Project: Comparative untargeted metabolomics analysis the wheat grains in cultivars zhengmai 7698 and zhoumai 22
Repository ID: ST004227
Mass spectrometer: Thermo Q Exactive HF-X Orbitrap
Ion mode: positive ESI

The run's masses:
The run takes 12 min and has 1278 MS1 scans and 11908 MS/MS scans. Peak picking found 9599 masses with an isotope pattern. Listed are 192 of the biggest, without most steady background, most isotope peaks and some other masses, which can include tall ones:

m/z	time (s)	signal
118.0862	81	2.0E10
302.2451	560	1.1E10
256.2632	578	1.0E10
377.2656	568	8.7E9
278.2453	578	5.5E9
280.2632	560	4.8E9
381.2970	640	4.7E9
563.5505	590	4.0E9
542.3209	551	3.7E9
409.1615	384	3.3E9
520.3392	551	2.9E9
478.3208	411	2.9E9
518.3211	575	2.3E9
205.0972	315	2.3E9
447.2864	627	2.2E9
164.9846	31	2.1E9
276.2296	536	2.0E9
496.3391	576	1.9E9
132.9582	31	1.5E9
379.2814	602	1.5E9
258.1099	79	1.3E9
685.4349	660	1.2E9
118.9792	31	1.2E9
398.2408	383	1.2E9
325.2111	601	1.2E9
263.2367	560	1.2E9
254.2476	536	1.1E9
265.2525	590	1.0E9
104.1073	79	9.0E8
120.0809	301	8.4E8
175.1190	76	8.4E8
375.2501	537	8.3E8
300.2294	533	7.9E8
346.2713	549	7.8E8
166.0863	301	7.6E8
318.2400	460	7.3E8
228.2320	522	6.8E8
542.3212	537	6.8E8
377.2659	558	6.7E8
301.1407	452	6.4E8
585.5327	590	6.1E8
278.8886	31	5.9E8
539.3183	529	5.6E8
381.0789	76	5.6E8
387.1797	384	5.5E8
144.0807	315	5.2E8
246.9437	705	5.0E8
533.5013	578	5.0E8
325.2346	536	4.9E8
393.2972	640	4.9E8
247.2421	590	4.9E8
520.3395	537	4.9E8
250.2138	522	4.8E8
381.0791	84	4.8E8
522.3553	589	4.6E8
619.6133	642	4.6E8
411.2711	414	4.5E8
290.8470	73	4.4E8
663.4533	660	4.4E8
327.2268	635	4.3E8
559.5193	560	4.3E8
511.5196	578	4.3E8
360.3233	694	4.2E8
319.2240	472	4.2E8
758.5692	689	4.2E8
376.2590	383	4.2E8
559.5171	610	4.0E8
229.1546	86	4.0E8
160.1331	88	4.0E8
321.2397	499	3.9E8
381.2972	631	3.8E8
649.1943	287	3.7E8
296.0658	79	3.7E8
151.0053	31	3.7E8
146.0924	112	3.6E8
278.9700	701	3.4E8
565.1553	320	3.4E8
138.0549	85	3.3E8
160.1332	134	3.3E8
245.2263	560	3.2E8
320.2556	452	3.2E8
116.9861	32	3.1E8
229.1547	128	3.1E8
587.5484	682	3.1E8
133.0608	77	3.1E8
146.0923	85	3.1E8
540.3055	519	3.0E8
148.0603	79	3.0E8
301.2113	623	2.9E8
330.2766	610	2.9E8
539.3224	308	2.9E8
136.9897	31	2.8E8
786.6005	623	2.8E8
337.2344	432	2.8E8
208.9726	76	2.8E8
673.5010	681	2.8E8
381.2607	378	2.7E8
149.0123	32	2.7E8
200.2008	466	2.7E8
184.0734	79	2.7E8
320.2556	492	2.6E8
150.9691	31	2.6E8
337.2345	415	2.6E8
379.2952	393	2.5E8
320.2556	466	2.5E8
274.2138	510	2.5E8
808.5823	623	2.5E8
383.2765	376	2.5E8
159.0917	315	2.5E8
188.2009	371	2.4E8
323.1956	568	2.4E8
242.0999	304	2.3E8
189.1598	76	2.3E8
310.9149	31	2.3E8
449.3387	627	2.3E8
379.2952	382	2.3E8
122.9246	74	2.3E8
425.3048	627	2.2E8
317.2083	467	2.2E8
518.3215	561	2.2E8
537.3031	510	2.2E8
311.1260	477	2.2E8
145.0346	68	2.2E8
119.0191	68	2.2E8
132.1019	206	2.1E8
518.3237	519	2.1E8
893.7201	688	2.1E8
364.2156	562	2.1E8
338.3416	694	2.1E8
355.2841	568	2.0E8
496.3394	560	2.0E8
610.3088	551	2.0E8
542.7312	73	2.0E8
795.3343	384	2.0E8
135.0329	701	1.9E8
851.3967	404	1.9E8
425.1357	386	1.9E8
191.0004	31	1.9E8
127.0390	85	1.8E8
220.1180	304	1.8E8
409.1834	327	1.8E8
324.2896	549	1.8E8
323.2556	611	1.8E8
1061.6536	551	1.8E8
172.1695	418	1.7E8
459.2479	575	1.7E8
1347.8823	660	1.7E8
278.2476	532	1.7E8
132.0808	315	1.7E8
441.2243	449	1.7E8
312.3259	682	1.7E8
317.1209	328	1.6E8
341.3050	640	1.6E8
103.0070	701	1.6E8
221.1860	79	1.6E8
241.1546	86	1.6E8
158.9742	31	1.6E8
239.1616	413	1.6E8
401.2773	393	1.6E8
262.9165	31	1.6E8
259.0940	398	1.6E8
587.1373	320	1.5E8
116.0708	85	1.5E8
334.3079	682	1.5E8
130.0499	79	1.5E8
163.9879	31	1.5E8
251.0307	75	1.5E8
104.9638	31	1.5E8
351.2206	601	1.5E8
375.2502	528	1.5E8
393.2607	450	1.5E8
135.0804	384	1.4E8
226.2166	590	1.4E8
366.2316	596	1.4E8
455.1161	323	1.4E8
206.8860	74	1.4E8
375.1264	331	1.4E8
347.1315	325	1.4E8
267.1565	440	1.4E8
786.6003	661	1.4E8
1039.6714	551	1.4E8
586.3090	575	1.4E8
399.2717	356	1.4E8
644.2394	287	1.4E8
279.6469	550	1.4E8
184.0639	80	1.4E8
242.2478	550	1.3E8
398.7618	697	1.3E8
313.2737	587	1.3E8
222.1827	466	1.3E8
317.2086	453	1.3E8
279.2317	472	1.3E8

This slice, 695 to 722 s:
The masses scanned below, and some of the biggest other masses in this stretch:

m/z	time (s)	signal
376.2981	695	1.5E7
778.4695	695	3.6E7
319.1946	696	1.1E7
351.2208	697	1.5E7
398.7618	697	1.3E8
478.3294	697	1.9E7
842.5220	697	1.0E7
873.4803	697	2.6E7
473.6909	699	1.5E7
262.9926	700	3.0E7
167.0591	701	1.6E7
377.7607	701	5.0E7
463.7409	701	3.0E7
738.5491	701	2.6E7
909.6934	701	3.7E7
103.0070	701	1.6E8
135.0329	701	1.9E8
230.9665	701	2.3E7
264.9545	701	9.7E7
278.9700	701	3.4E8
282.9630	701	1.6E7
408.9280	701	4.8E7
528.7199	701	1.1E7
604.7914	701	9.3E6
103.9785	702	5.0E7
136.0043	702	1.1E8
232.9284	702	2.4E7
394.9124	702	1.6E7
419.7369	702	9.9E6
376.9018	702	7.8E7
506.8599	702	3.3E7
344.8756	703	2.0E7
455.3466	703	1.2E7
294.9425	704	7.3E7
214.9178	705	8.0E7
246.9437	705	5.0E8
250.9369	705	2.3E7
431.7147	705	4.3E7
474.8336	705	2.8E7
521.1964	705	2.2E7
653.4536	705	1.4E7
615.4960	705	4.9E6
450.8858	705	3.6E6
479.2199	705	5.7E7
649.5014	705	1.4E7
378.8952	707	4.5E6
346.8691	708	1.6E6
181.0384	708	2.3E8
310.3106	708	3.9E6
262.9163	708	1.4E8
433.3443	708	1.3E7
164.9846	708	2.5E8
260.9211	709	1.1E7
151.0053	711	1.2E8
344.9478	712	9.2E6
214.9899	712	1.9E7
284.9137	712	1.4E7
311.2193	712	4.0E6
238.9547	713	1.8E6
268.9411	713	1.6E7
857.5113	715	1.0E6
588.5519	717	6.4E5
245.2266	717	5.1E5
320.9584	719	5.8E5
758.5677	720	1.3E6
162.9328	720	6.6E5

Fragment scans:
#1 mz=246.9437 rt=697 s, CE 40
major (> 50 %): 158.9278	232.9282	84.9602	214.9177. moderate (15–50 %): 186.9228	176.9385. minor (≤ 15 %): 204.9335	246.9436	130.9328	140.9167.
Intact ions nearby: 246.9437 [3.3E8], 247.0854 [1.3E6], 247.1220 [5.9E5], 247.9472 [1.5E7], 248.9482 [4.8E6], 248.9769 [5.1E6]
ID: Likely inorganic or metal-containing ion.

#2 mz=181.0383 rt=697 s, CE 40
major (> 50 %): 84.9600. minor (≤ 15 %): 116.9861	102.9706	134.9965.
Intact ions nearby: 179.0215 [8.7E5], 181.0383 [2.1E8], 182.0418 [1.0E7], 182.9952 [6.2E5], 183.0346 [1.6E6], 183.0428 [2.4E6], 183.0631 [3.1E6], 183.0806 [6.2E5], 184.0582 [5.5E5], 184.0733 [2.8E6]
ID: Likely inorganic or metal-containing ion.

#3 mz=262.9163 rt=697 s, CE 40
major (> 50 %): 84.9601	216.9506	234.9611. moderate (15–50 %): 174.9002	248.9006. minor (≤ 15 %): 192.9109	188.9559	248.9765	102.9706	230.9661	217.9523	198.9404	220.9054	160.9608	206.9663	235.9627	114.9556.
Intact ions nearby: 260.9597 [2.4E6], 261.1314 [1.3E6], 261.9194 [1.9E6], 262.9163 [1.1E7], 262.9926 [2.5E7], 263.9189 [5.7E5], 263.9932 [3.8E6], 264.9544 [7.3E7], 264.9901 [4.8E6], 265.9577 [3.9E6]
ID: Likely inorganic or metal-containing ion. The spectrum may be mixed.

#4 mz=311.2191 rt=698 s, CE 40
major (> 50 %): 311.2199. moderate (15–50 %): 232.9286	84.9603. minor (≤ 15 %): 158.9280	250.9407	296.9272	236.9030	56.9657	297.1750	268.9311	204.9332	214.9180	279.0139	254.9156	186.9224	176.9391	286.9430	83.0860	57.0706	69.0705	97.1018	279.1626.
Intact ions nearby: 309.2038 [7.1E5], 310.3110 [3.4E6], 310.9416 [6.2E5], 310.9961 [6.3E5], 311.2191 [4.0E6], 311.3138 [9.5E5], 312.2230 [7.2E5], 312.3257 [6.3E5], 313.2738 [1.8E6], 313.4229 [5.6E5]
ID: By mass alone: 97.1018 C7H13+, 83.0860 C6H11+, 69.0705 C5H9+, 57.0706 C4H9+.

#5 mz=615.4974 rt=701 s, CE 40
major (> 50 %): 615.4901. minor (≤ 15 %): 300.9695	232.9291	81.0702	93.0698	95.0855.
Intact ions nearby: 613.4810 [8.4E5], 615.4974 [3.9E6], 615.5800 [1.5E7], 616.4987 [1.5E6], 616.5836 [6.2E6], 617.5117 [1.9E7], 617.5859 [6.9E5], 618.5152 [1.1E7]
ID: Ion formula C39H67O5+; adduct and structure open. A better scan would help confirm this. The spectrum may be mixed.

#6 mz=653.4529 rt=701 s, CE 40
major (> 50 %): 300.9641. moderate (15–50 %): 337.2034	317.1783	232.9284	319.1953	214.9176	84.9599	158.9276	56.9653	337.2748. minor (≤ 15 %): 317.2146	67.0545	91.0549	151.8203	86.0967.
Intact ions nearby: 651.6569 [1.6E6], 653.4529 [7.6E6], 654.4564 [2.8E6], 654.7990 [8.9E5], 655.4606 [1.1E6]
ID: By mass alone: 91.0549 C7H7+, 86.0967 C5H12N+, 67.0545 C5H7+.

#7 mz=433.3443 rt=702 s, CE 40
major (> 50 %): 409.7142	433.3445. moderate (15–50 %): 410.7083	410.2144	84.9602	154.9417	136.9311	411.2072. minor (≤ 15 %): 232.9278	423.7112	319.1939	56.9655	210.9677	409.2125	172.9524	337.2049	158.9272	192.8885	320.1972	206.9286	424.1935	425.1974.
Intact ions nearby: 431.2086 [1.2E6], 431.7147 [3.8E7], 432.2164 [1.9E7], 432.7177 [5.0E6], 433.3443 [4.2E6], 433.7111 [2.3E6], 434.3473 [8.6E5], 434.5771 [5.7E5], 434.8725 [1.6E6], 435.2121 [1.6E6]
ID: Ion formula probably C29H46NaO+. Another ion of the same compound would help confirm this. Some main peaks are unassigned, so the spectrum may be mixed. The spectrum may be mixed.

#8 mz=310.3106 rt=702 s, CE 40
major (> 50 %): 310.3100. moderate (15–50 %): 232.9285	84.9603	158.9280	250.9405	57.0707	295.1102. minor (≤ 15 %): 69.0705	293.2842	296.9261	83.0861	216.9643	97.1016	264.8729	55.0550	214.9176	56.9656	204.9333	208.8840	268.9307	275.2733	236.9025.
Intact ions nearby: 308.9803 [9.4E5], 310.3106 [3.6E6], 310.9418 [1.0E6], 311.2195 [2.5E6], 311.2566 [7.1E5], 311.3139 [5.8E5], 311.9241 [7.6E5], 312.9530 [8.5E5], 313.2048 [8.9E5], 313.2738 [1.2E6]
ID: Ion formula probably C20H40NO+. A better scan would help confirm this. Some main peaks are unassigned, so the spectrum may be mixed.

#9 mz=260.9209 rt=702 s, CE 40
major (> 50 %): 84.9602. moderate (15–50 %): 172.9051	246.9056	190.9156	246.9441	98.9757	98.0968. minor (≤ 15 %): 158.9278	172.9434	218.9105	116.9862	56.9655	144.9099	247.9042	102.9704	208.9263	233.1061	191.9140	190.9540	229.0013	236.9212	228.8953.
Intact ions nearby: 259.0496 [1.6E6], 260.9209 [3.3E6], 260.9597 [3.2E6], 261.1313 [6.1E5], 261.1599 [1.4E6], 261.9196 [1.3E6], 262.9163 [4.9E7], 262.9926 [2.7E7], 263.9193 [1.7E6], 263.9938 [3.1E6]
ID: Likely inorganic or metal-containing ion. The spectrum may be mixed.

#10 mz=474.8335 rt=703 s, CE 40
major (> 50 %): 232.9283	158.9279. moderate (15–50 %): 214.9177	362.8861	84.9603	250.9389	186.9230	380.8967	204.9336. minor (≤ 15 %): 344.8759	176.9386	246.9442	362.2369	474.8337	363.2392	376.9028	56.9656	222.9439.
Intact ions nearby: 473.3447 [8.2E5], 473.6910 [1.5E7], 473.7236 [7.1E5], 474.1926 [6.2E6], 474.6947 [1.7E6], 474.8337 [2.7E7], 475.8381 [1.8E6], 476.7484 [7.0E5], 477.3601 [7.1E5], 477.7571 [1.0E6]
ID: Likely inorganic or metal-containing ion.

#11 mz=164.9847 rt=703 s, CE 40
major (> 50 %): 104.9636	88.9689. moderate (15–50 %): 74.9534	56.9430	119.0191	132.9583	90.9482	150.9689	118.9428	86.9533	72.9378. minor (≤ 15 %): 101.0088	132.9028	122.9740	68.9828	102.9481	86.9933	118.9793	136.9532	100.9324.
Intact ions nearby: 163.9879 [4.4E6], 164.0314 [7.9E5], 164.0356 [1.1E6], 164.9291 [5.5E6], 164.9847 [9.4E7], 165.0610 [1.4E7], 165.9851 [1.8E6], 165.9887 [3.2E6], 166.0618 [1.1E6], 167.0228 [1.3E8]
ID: Likely inorganic or metal-containing ion.

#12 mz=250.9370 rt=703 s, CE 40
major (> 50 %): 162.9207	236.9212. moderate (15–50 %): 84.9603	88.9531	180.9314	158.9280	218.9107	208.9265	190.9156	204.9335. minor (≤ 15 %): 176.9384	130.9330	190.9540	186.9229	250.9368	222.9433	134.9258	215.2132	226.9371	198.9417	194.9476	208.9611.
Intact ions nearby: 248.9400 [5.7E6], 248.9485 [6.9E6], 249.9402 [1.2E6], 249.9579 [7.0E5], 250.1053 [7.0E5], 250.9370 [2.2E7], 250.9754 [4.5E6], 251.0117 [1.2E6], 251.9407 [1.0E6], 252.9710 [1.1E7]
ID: Likely inorganic or metal-containing ion.

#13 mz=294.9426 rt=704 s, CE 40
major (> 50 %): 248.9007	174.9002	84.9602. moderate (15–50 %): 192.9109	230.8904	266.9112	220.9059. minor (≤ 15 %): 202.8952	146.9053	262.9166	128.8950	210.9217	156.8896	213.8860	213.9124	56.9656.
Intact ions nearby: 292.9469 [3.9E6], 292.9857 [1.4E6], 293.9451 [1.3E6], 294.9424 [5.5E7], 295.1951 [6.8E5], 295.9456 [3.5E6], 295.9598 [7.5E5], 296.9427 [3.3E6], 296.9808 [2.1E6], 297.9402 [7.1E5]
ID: Likely inorganic or metal-containing ion.

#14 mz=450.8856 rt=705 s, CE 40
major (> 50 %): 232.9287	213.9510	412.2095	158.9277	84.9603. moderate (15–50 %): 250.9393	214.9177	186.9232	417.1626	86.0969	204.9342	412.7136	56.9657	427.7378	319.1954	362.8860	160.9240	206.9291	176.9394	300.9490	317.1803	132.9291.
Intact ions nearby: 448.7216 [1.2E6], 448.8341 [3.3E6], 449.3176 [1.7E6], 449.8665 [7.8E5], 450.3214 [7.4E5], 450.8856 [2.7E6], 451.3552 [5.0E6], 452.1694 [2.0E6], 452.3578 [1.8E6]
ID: Likely inorganic or metal-containing ion. The spectrum may be mixed.

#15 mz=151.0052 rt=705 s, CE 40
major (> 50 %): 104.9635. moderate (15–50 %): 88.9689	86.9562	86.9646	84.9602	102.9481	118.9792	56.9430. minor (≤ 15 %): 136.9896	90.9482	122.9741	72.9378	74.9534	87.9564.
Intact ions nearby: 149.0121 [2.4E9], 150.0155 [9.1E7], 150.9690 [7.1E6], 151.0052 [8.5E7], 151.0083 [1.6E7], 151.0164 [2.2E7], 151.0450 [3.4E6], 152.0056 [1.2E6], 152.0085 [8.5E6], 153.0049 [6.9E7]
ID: Likely inorganic or metal-containing ion.

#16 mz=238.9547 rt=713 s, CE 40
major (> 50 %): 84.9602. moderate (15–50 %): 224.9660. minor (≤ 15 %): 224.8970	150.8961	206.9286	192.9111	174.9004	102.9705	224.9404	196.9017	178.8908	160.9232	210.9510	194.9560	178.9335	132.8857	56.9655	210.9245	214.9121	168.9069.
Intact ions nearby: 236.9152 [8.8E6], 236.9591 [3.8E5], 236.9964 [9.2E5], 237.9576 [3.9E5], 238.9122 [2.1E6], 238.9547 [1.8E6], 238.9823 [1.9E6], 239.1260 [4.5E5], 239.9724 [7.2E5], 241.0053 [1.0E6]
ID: Likely inorganic or metal-containing ion. The spectrum may be mixed.

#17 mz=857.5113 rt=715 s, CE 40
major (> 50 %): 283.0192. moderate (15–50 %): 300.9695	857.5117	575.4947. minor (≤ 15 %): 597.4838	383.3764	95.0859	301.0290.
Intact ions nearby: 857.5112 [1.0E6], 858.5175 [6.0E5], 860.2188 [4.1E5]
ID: Likely formula C43H79O13P ([M+Na]+, ion C43H79NaO13P+). Class: Glycerophospholipids. A better scan would help confirm this.
Fragment ions: 857.5117 = precursor; 283.0192 = C6H13NaO9P+; 95.0859 = C7H11+

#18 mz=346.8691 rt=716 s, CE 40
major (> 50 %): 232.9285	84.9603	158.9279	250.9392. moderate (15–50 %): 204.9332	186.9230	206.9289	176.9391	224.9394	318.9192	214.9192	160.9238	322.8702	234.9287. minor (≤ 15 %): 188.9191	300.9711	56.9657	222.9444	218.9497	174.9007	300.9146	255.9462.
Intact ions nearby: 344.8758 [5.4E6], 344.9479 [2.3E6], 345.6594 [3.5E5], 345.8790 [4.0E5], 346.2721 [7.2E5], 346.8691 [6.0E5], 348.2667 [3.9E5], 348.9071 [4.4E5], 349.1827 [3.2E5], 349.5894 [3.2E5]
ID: Likely inorganic or metal-containing ion. The spectrum may be mixed.

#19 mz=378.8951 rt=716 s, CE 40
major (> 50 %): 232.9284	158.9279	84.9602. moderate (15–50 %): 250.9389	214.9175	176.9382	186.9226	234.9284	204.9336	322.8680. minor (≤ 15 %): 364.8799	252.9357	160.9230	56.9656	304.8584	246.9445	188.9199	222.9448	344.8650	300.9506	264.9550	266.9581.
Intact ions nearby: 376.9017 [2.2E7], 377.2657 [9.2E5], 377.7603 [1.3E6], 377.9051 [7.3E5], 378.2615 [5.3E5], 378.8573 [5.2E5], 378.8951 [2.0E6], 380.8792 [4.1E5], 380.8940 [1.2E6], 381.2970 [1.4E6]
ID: Likely inorganic or metal-containing ion.

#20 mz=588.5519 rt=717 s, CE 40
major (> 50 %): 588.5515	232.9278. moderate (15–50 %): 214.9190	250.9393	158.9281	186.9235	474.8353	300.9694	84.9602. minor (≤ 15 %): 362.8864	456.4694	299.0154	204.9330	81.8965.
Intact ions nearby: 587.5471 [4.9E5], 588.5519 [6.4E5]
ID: Likely inorganic or metal-containing ion.

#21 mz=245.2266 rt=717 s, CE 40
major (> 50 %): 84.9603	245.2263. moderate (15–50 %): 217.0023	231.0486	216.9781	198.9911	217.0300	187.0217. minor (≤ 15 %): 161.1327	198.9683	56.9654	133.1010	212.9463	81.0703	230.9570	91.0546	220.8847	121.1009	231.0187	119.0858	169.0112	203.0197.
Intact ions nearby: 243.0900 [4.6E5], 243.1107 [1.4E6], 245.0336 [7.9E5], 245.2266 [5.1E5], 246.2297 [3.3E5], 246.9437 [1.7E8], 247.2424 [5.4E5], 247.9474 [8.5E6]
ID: By mass alone: 161.1327 C12H17+, 133.1010 C10H13+, 119.0858 C9H11+, 91.0546 C7H7+, 81.0703 C6H9+. The spectrum may be mixed.

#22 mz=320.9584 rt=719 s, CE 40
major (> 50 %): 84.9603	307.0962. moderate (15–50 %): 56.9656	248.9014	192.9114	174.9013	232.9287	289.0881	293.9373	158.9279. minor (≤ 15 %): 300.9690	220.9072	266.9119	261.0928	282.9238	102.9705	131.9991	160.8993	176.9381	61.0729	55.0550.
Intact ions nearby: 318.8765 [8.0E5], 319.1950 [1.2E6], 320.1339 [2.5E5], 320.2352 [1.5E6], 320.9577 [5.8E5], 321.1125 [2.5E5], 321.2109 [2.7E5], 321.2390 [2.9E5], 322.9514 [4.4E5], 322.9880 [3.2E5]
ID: Likely inorganic or metal-containing ion. The spectrum may be mixed.

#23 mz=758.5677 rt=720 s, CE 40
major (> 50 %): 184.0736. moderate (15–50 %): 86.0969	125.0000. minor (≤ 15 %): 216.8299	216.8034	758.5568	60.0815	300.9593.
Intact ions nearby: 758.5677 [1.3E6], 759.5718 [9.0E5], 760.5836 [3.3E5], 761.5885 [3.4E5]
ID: Lipid: PC 34:2 (C42H80NO8P, [M+H]+).
Fragment ions: 184.0736 = C5H15NO4P+; 125.0000 = C2H6O4P+; 86.0969 = C5H12N+

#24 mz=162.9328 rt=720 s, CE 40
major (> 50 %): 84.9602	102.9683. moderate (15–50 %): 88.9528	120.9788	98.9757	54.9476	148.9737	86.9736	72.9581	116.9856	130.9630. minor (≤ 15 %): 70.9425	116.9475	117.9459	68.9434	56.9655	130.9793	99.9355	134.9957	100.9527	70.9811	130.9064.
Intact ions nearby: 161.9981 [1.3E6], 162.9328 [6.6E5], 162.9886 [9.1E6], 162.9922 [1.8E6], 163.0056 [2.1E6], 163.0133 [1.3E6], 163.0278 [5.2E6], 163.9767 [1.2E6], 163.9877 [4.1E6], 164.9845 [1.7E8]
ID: Likely inorganic or metal-containing ion. The spectrum may be mixed.

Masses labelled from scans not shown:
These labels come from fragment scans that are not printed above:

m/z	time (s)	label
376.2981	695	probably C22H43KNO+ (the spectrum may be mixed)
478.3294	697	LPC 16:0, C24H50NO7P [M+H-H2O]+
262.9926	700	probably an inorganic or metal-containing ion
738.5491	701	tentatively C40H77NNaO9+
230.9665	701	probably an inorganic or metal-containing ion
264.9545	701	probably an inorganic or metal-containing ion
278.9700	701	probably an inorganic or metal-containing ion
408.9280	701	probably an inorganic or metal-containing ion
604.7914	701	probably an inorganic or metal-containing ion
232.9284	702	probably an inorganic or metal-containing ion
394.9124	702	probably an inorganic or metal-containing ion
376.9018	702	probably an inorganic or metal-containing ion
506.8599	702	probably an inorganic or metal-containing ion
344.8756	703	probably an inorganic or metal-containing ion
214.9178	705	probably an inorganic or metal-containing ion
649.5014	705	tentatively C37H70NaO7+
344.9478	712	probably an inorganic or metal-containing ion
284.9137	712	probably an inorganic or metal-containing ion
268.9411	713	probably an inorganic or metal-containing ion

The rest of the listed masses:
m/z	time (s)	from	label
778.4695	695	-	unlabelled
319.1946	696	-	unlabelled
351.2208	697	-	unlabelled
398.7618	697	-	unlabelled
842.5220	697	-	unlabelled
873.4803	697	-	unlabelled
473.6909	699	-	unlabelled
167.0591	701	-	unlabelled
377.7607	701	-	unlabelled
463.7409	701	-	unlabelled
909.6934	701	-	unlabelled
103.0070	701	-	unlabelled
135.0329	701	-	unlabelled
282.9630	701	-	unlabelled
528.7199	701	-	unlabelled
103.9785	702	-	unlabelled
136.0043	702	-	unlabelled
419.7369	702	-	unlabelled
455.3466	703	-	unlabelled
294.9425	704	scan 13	probably an inorganic or metal-containing ion
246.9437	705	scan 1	probably an inorganic or metal-containing ion
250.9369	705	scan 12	probably an inorganic or metal-containing ion
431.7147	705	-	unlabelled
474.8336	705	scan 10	probably an inorganic or metal-containing ion
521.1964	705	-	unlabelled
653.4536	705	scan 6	unlabelled
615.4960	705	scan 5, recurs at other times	probably C39H67O5+ (the spectrum may be mixed) (perhaps background, or a peak's tail)
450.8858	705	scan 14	probably an inorganic or metal-containing ion
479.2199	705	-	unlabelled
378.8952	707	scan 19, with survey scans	probably an isotope peak of 376.9018
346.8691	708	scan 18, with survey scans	probably an isotope peak of 344.8756
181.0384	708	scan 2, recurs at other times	probably an inorganic or metal-containing ion (perhaps background, or a peak's tail)
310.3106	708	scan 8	tentatively C20H40NO+ (the spectrum may be mixed)
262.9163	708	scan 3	probably an inorganic or metal-containing ion
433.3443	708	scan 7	tentatively C29H46NaO+ (the spectrum may be mixed)
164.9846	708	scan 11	probably an inorganic or metal-containing ion
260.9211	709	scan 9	probably an inorganic or metal-containing ion
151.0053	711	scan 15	probably an inorganic or metal-containing ion
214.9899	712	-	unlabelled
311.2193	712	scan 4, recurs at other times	unlabelled (perhaps background, or a peak's tail)
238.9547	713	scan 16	probably an inorganic or metal-containing ion
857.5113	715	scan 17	probably C43H79O13P [M+Na]+
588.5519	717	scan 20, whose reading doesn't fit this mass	unlabelled
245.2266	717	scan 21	unlabelled
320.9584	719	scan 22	probably an inorganic or metal-containing ion
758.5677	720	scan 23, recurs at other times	PC 34:2, C42H80NO8P [M+H]+ (perhaps background, or a peak's tail)
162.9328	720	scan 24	probably an inorganic or metal-containing ion